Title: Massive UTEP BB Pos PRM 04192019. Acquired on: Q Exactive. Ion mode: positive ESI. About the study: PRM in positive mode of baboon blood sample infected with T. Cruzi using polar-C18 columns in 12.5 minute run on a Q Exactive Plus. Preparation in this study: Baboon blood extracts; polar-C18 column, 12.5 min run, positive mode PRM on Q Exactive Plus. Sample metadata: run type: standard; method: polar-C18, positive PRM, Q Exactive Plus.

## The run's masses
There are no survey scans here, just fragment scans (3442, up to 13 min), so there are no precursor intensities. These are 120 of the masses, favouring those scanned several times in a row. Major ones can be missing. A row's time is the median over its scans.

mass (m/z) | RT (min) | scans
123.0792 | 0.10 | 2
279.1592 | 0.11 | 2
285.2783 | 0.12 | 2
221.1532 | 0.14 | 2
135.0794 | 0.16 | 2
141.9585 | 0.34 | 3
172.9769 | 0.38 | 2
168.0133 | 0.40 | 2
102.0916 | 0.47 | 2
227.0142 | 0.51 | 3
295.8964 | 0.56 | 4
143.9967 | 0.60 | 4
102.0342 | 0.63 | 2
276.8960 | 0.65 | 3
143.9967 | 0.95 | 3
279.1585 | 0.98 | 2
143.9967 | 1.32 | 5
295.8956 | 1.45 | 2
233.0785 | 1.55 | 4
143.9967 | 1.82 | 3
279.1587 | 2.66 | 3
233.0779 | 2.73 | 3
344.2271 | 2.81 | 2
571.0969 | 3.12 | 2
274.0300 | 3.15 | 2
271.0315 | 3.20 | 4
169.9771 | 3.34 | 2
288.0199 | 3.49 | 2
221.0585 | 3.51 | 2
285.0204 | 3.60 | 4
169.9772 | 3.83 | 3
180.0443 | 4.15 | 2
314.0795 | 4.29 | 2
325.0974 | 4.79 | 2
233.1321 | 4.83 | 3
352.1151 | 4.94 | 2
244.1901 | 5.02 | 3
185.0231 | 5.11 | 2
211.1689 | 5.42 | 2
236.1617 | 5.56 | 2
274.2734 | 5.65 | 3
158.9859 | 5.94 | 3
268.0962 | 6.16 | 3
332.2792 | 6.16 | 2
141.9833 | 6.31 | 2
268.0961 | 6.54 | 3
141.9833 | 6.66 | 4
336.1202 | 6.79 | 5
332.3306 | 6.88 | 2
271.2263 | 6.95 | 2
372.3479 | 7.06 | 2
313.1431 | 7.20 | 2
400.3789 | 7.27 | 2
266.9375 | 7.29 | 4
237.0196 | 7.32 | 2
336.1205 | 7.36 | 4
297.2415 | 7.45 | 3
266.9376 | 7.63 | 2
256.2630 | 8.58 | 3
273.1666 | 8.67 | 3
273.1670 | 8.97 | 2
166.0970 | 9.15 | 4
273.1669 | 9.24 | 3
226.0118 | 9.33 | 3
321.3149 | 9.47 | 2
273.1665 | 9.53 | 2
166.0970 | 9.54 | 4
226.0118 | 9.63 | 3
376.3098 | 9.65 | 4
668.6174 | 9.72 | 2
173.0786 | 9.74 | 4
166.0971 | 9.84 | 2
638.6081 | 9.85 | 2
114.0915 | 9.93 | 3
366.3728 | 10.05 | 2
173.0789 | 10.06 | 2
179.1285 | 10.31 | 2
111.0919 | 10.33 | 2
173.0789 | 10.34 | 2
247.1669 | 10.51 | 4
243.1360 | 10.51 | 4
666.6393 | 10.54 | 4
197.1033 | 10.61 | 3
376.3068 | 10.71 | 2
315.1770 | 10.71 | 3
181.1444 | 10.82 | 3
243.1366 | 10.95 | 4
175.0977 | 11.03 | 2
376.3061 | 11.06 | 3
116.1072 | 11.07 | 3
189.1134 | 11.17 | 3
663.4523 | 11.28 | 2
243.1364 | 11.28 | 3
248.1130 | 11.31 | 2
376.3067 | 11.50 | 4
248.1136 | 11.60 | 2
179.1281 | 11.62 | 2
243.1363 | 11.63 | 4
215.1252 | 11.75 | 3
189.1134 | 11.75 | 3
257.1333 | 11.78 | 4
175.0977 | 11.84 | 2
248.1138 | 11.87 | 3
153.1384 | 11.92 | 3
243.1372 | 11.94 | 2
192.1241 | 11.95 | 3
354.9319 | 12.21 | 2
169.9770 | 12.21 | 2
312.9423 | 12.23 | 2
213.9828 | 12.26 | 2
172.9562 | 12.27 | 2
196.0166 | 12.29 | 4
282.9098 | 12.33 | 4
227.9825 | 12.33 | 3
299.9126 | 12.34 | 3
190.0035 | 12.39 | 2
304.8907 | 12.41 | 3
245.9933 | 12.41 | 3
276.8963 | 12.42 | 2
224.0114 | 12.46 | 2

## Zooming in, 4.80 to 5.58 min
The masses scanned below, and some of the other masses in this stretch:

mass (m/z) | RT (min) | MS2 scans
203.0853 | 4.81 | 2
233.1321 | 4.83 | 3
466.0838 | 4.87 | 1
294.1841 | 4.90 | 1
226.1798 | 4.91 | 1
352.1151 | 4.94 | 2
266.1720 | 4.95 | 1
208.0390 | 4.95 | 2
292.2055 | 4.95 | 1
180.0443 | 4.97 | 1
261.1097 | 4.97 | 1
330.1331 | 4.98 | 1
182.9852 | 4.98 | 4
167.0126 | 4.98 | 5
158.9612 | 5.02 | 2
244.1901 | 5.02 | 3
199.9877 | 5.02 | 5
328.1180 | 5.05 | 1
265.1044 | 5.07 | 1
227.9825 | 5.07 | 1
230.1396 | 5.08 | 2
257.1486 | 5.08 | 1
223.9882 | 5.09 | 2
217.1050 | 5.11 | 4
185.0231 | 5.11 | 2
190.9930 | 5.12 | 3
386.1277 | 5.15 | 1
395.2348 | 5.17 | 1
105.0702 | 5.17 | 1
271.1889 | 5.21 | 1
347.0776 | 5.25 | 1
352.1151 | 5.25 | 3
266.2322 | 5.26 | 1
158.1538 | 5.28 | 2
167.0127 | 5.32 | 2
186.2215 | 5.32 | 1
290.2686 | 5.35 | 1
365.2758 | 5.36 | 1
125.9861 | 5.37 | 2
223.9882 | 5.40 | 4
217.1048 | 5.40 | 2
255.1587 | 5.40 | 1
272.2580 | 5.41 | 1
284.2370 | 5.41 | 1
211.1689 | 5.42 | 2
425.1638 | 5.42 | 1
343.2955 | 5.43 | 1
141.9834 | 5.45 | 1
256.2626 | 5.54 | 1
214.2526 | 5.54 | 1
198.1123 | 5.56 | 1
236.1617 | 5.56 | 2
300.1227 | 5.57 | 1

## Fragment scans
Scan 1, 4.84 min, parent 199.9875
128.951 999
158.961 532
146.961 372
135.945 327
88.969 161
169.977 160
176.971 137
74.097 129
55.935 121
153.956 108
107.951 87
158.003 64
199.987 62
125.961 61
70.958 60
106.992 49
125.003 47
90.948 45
Likely inorganic or metal-containing ion.

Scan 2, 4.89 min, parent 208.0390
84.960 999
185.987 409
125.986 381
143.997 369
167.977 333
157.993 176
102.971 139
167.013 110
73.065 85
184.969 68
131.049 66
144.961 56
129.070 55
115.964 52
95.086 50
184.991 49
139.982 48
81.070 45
Likely inorganic or metal-containing ion. A better scan would help confirm this.

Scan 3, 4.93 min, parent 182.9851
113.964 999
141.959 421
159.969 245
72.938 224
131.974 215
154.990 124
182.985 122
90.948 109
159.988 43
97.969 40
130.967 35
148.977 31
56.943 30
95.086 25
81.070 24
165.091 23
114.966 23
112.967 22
Likely inorganic or metal-containing ion.

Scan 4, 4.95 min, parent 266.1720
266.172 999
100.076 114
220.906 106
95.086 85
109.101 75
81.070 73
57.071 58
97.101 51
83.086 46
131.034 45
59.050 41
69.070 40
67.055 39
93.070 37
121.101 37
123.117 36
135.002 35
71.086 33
Ion C13H25NNaO3+, likely [M+Na]+ of C13H25NO3; structure open. Class: Fatty Acyls. This ion alone may not settle the call.
Assigned peaks:
57.071 C4H9+
59.050 C3H7O+
67.055 C5H7+ (C8H18NNaO3 lost)
69.070 C5H9+ (C8H16NNaO3 lost)
71.086 C5H11+ (C8H14NNaO3 lost)
81.070 C6H9+ (C7H16NNaO3 lost)
83.086 C6H11+ (C7H14NNaO3 lost)
93.070 C7H9+
95.086 C7H11+ (C6H14NNaO3 lost)
97.101 C7H13+ (C6H12NNaO3 lost)
100.076 C5H10NO+ (C8H15NaO2 lost)
109.101 C8H13+ (C5H12NNaO3 lost)
121.101 C9H13+
123.117 C9H15+ (C4H10NNaO3 lost)
266.172 C13H25NNaO3+ (precursor)

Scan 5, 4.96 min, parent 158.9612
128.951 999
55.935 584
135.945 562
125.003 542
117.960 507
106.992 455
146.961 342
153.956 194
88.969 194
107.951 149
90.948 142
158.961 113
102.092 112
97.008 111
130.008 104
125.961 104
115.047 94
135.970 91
Reads as iron adduct ion (FeC3H5NO3+).

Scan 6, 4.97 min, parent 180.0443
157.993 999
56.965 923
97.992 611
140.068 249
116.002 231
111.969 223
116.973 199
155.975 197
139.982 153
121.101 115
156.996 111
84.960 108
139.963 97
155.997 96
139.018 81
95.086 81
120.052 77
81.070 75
No formula scored well. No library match.

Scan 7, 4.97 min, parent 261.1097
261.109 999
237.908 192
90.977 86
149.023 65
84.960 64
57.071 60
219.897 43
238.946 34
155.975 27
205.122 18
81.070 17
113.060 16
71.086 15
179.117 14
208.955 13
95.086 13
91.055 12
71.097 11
Likely inorganic or metal-containing ion.

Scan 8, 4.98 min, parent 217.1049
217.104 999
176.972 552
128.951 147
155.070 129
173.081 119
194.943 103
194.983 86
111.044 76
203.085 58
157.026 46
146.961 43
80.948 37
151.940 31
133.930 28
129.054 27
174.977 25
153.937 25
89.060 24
Likely inorganic or metal-containing ion.

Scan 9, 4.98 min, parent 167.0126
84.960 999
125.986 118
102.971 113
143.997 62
Likely inorganic or metal-containing ion.

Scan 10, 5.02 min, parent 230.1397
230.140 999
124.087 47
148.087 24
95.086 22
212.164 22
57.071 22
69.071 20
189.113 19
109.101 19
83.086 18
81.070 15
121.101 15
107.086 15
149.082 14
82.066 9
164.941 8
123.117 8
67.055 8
Best ion formula, uncertain: C12H16N5+.
Assigned peaks:
57.071 C4H9+ (C8H7N5 lost)
67.055 C5H7+ (C7H9N5 lost)
69.071 C5H9+ (C7H7N5 lost)
81.070 C6H9+ (C6H7N5 lost)
82.066 C5H8N+ (C7H8N4 lost)
83.086 C6H11+ (C6H5N5 lost)
95.086 C7H11+ (C5H5N5 lost)
107.086 C8H11+ (C4H5N5 lost)
109.101 C8H13+ (C4H3N5 lost)
121.101 C9H13+ (C3H3N5 lost)
124.087 C6H10N3+ (C6H6N2 lost)
148.087 C8H10N3+ (C4H6N2 lost)
149.082 C7H9N4+ (C5H7N lost)
189.113 C10H13N4+ (C2H3N lost)
230.140 C12H16N5+ (precursor)

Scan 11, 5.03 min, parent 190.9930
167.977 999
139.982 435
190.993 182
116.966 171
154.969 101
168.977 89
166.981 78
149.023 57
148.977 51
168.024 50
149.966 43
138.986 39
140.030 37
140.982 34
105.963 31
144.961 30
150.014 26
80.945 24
Likely inorganic or metal-containing ion.

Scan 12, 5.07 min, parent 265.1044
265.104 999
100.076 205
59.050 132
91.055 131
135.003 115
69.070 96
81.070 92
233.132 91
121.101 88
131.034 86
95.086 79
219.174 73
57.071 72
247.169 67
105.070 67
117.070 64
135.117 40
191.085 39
Fragments with one fitting formula: 135.117 C10H15+, 121.101 C9H13+, 105.070 C8H9+, 100.076 C5H10NO+, 95.086 C7H11+, 91.055 C7H7+, 81.070 C6H9+, 69.070 C5H9+, 59.050 C3H7O+, 57.071 C4H9+. No formula scored well. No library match.

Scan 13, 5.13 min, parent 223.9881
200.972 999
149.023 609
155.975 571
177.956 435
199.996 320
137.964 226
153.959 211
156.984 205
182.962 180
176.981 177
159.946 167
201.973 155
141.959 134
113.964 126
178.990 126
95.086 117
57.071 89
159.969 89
Likely inorganic or metal-containing ion. A better scan would help confirm this.

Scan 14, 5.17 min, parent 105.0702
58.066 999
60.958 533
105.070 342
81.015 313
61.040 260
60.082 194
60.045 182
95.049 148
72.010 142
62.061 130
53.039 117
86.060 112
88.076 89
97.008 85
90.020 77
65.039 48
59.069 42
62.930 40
Best ion formula, uncertain: C8H9+. May be an in-source fragment. Much of the strong signal is not assigned to this ion.

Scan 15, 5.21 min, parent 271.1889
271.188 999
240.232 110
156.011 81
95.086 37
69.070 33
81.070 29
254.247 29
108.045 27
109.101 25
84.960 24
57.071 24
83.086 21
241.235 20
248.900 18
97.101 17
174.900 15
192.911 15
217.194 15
Fragments with one fitting formula: 109.101 C8H13+, 97.101 C7H13+, 95.086 C7H11+, 83.086 C6H11+, 69.070 C5H9+, 57.071 C4H9+. No formula scored well. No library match.

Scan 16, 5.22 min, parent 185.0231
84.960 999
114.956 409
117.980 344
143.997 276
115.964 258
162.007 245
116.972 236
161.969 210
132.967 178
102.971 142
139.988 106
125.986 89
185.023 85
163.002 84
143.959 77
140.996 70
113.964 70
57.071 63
Likely inorganic or metal-containing ion.

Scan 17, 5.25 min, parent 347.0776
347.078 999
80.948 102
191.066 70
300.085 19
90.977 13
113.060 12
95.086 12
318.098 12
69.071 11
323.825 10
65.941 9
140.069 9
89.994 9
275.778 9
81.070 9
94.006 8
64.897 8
Fragments with one fitting formula: 113.060 C6H9O2+, 95.086 C7H11+, 81.070 C6H9+, 69.071 C5H9+. No formula scored well. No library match.

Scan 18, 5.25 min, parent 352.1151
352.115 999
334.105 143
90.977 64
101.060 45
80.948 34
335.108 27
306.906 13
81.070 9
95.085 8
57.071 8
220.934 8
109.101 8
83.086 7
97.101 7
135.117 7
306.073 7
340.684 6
Losses from the precursor: H2O to 334.105. Fragments with one fitting formula: 109.101 C8H13+, 101.060 C5H9O2+, 95.085 C7H11+, 83.086 C6H11+, 81.070 C6H9+, 57.071 C4H9+. No formula scored well. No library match.

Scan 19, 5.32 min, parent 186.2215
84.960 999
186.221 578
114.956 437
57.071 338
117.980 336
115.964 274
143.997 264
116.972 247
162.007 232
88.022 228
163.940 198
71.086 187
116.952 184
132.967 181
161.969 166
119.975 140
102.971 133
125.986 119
Best ion formula, uncertain: C12H28N+. The call may need more than this one scan. Much of the strong signal is not assigned to this ion.

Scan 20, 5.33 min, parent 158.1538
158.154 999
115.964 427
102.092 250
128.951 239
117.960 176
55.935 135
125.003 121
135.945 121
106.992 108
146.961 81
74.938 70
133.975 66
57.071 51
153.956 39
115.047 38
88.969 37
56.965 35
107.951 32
Best ion formula, uncertain: C9H20NO+. A better scan would help confirm this.

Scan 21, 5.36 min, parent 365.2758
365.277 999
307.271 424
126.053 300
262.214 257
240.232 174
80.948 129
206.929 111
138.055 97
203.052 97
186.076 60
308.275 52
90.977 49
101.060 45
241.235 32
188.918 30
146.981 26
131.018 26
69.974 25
Best ion formula, uncertain: C19H38N2NaO3+. This ion alone may not settle the call.

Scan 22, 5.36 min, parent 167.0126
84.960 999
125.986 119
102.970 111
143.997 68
Likely inorganic or metal-containing ion.

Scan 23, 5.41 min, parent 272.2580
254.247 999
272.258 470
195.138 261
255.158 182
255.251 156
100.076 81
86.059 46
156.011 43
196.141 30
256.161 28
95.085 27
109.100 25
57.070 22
Best ion formula, uncertain: C16H34NO2+. A better scan would help confirm this.
Assigned peaks:
254.247 C16H32NO+ (H2O lost)
272.258 C16H34NO2+ (precursor)

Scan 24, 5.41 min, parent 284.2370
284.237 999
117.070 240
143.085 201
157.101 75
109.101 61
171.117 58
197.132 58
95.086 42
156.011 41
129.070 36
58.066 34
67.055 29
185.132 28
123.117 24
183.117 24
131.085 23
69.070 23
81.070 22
Ion C20H30N+, likely [M+H]+ of C20H29N; structure open.
Candidates for C20H29N [M+H]+, with the chance of each:
0.28 CN(C)CCC=C1c2ccccc2CCC2CCCCC12
0.72 not listed
Assigned peaks:
58.066 C3H8N+
67.055 C5H7+
69.070 C5H9+
81.070 C6H9+
95.086 C7H11+ (C13H19N lost)
109.101 C8H13+ (C12H17N lost)
117.070 C9H9+ (C11H21N lost)
123.117 C9H15+ (C11H15N lost)
129.070 C10H9+ (C10H21N lost)
131.085 C10H11+ (C10H19N lost)
143.085 C11H11+ (C9H19N lost)
157.101 C12H13+ (C8H17N lost)
171.117 C13H15+ (C7H15N lost)
183.117 C14H15+ (C6H15N lost)
185.132 C14H17+ (C6H13N lost)
197.132 C15H17+ (C5H13N lost)
284.237 C20H30N+ (precursor)

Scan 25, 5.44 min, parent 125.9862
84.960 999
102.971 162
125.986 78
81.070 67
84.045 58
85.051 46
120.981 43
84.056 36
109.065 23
Reads as calcium adduct ion (CaC3H4NO2+).

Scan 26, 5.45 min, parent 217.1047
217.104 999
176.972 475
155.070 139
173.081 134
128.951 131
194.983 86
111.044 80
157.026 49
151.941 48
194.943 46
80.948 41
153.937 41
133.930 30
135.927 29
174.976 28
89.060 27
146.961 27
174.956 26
Likely inorganic or metal-containing ion.

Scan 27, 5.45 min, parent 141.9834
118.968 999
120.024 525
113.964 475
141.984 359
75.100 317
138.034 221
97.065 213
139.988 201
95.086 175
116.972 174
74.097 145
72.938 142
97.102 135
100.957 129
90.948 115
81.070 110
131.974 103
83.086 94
No formula scored well. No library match.

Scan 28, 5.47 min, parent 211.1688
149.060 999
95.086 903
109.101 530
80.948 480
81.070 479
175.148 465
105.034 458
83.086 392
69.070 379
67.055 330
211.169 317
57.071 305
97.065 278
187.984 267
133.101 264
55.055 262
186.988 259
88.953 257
Losses from the precursor: 2 H2O to 175.148. Fragments with one fitting formula: 109.101 C8H13+, 97.065 C6H9O+, 95.086 C7H11+, 83.086 C6H11+, 81.070 C6H9+, 69.070 C5H9+, 67.055 C5H7+, 57.071 C4H9+, 55.055 C4H7+. No formula scored well. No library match.

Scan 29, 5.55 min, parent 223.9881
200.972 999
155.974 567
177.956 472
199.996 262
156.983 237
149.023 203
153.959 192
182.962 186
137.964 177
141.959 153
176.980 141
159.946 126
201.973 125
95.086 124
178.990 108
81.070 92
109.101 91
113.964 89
Likely inorganic or metal-containing ion.

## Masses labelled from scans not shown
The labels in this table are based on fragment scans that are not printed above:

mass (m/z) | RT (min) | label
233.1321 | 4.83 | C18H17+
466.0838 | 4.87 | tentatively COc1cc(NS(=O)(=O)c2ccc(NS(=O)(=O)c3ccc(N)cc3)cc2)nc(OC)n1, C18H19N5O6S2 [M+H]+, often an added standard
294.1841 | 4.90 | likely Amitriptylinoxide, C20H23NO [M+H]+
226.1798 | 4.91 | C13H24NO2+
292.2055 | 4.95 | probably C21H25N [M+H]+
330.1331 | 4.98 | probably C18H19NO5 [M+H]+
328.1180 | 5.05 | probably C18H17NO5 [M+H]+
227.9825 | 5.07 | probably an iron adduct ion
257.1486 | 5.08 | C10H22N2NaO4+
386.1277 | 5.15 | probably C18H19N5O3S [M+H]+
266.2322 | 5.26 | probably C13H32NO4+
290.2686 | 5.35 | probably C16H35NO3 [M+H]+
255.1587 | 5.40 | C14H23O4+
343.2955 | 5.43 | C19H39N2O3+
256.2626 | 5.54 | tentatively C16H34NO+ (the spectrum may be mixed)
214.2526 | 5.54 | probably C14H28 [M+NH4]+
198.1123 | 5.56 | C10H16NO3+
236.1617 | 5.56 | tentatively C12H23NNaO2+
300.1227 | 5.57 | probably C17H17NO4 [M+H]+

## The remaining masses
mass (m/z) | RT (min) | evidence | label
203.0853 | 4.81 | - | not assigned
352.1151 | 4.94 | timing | probably [M+Na]+ of the molecule that gives 330.1331 (C18H19NO5)
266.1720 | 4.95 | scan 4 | probably C13H25NO3 [M+Na]+
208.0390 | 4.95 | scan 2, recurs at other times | probably an inorganic or metal-containing ion (perhaps background, or a peak's tail)
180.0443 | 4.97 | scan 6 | not assigned
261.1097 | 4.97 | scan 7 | probably an inorganic or metal-containing ion
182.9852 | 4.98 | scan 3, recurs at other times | probably an inorganic or metal-containing ion (perhaps background, or a peak's tail)
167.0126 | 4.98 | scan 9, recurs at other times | probably an inorganic or metal-containing ion (perhaps background, or a peak's tail)
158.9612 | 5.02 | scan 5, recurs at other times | probably an iron adduct ion (perhaps background, or a peak's tail)
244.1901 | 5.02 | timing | probably [M+H]+ of the molecule that gives 266.1720 (C13H25NO3)
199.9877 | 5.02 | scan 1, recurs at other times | probably an inorganic or metal-containing ion (perhaps background, or a peak's tail)
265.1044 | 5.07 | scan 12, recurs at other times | not assigned (perhaps background, or a peak's tail)
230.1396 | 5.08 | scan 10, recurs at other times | tentatively C12H16N5+ (perhaps background, or a peak's tail)
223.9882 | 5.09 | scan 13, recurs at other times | probably an inorganic or metal-containing ion (perhaps background, or a peak's tail)
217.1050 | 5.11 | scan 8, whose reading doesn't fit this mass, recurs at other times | not assigned (perhaps background, or a peak's tail)
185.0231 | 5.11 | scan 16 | probably an inorganic or metal-containing ion
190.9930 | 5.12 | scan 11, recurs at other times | probably an inorganic or metal-containing ion (perhaps background, or a peak's tail)
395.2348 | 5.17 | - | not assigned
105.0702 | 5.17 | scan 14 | tentatively C8H9+ (the spectrum may be mixed)
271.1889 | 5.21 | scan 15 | not assigned
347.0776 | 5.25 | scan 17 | not assigned
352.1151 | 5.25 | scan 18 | not assigned
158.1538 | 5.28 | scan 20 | tentatively C9H20NO+
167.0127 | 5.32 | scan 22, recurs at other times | probably an inorganic or metal-containing ion (perhaps background, or a peak's tail)
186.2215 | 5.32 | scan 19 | tentatively C12H28N+ (the spectrum may be mixed)
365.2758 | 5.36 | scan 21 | tentatively C19H38N2NaO3+
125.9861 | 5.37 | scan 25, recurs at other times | probably a calcium adduct ion (perhaps background, or a peak's tail)
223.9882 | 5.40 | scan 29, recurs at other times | probably an inorganic or metal-containing ion (perhaps background, or a peak's tail)
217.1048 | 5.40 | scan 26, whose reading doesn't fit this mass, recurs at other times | not assigned (perhaps background, or a peak's tail)
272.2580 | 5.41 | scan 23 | tentatively C16H34NO2+
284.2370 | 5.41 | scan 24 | probably C20H29N [M+H]+
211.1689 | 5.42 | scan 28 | not assigned
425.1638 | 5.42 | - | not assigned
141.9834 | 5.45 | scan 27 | not assigned

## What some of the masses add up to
- At 4.95 min, 2 masses probably come from one molecule, C13H25NO3: 266.1720 [M+Na]+ and 244.1901 [M+H]+.
- At 4.98 min, 2 masses probably come from one molecule, C18H19NO5: 330.1331 [M+H]+ and 352.1151 [M+Na]+.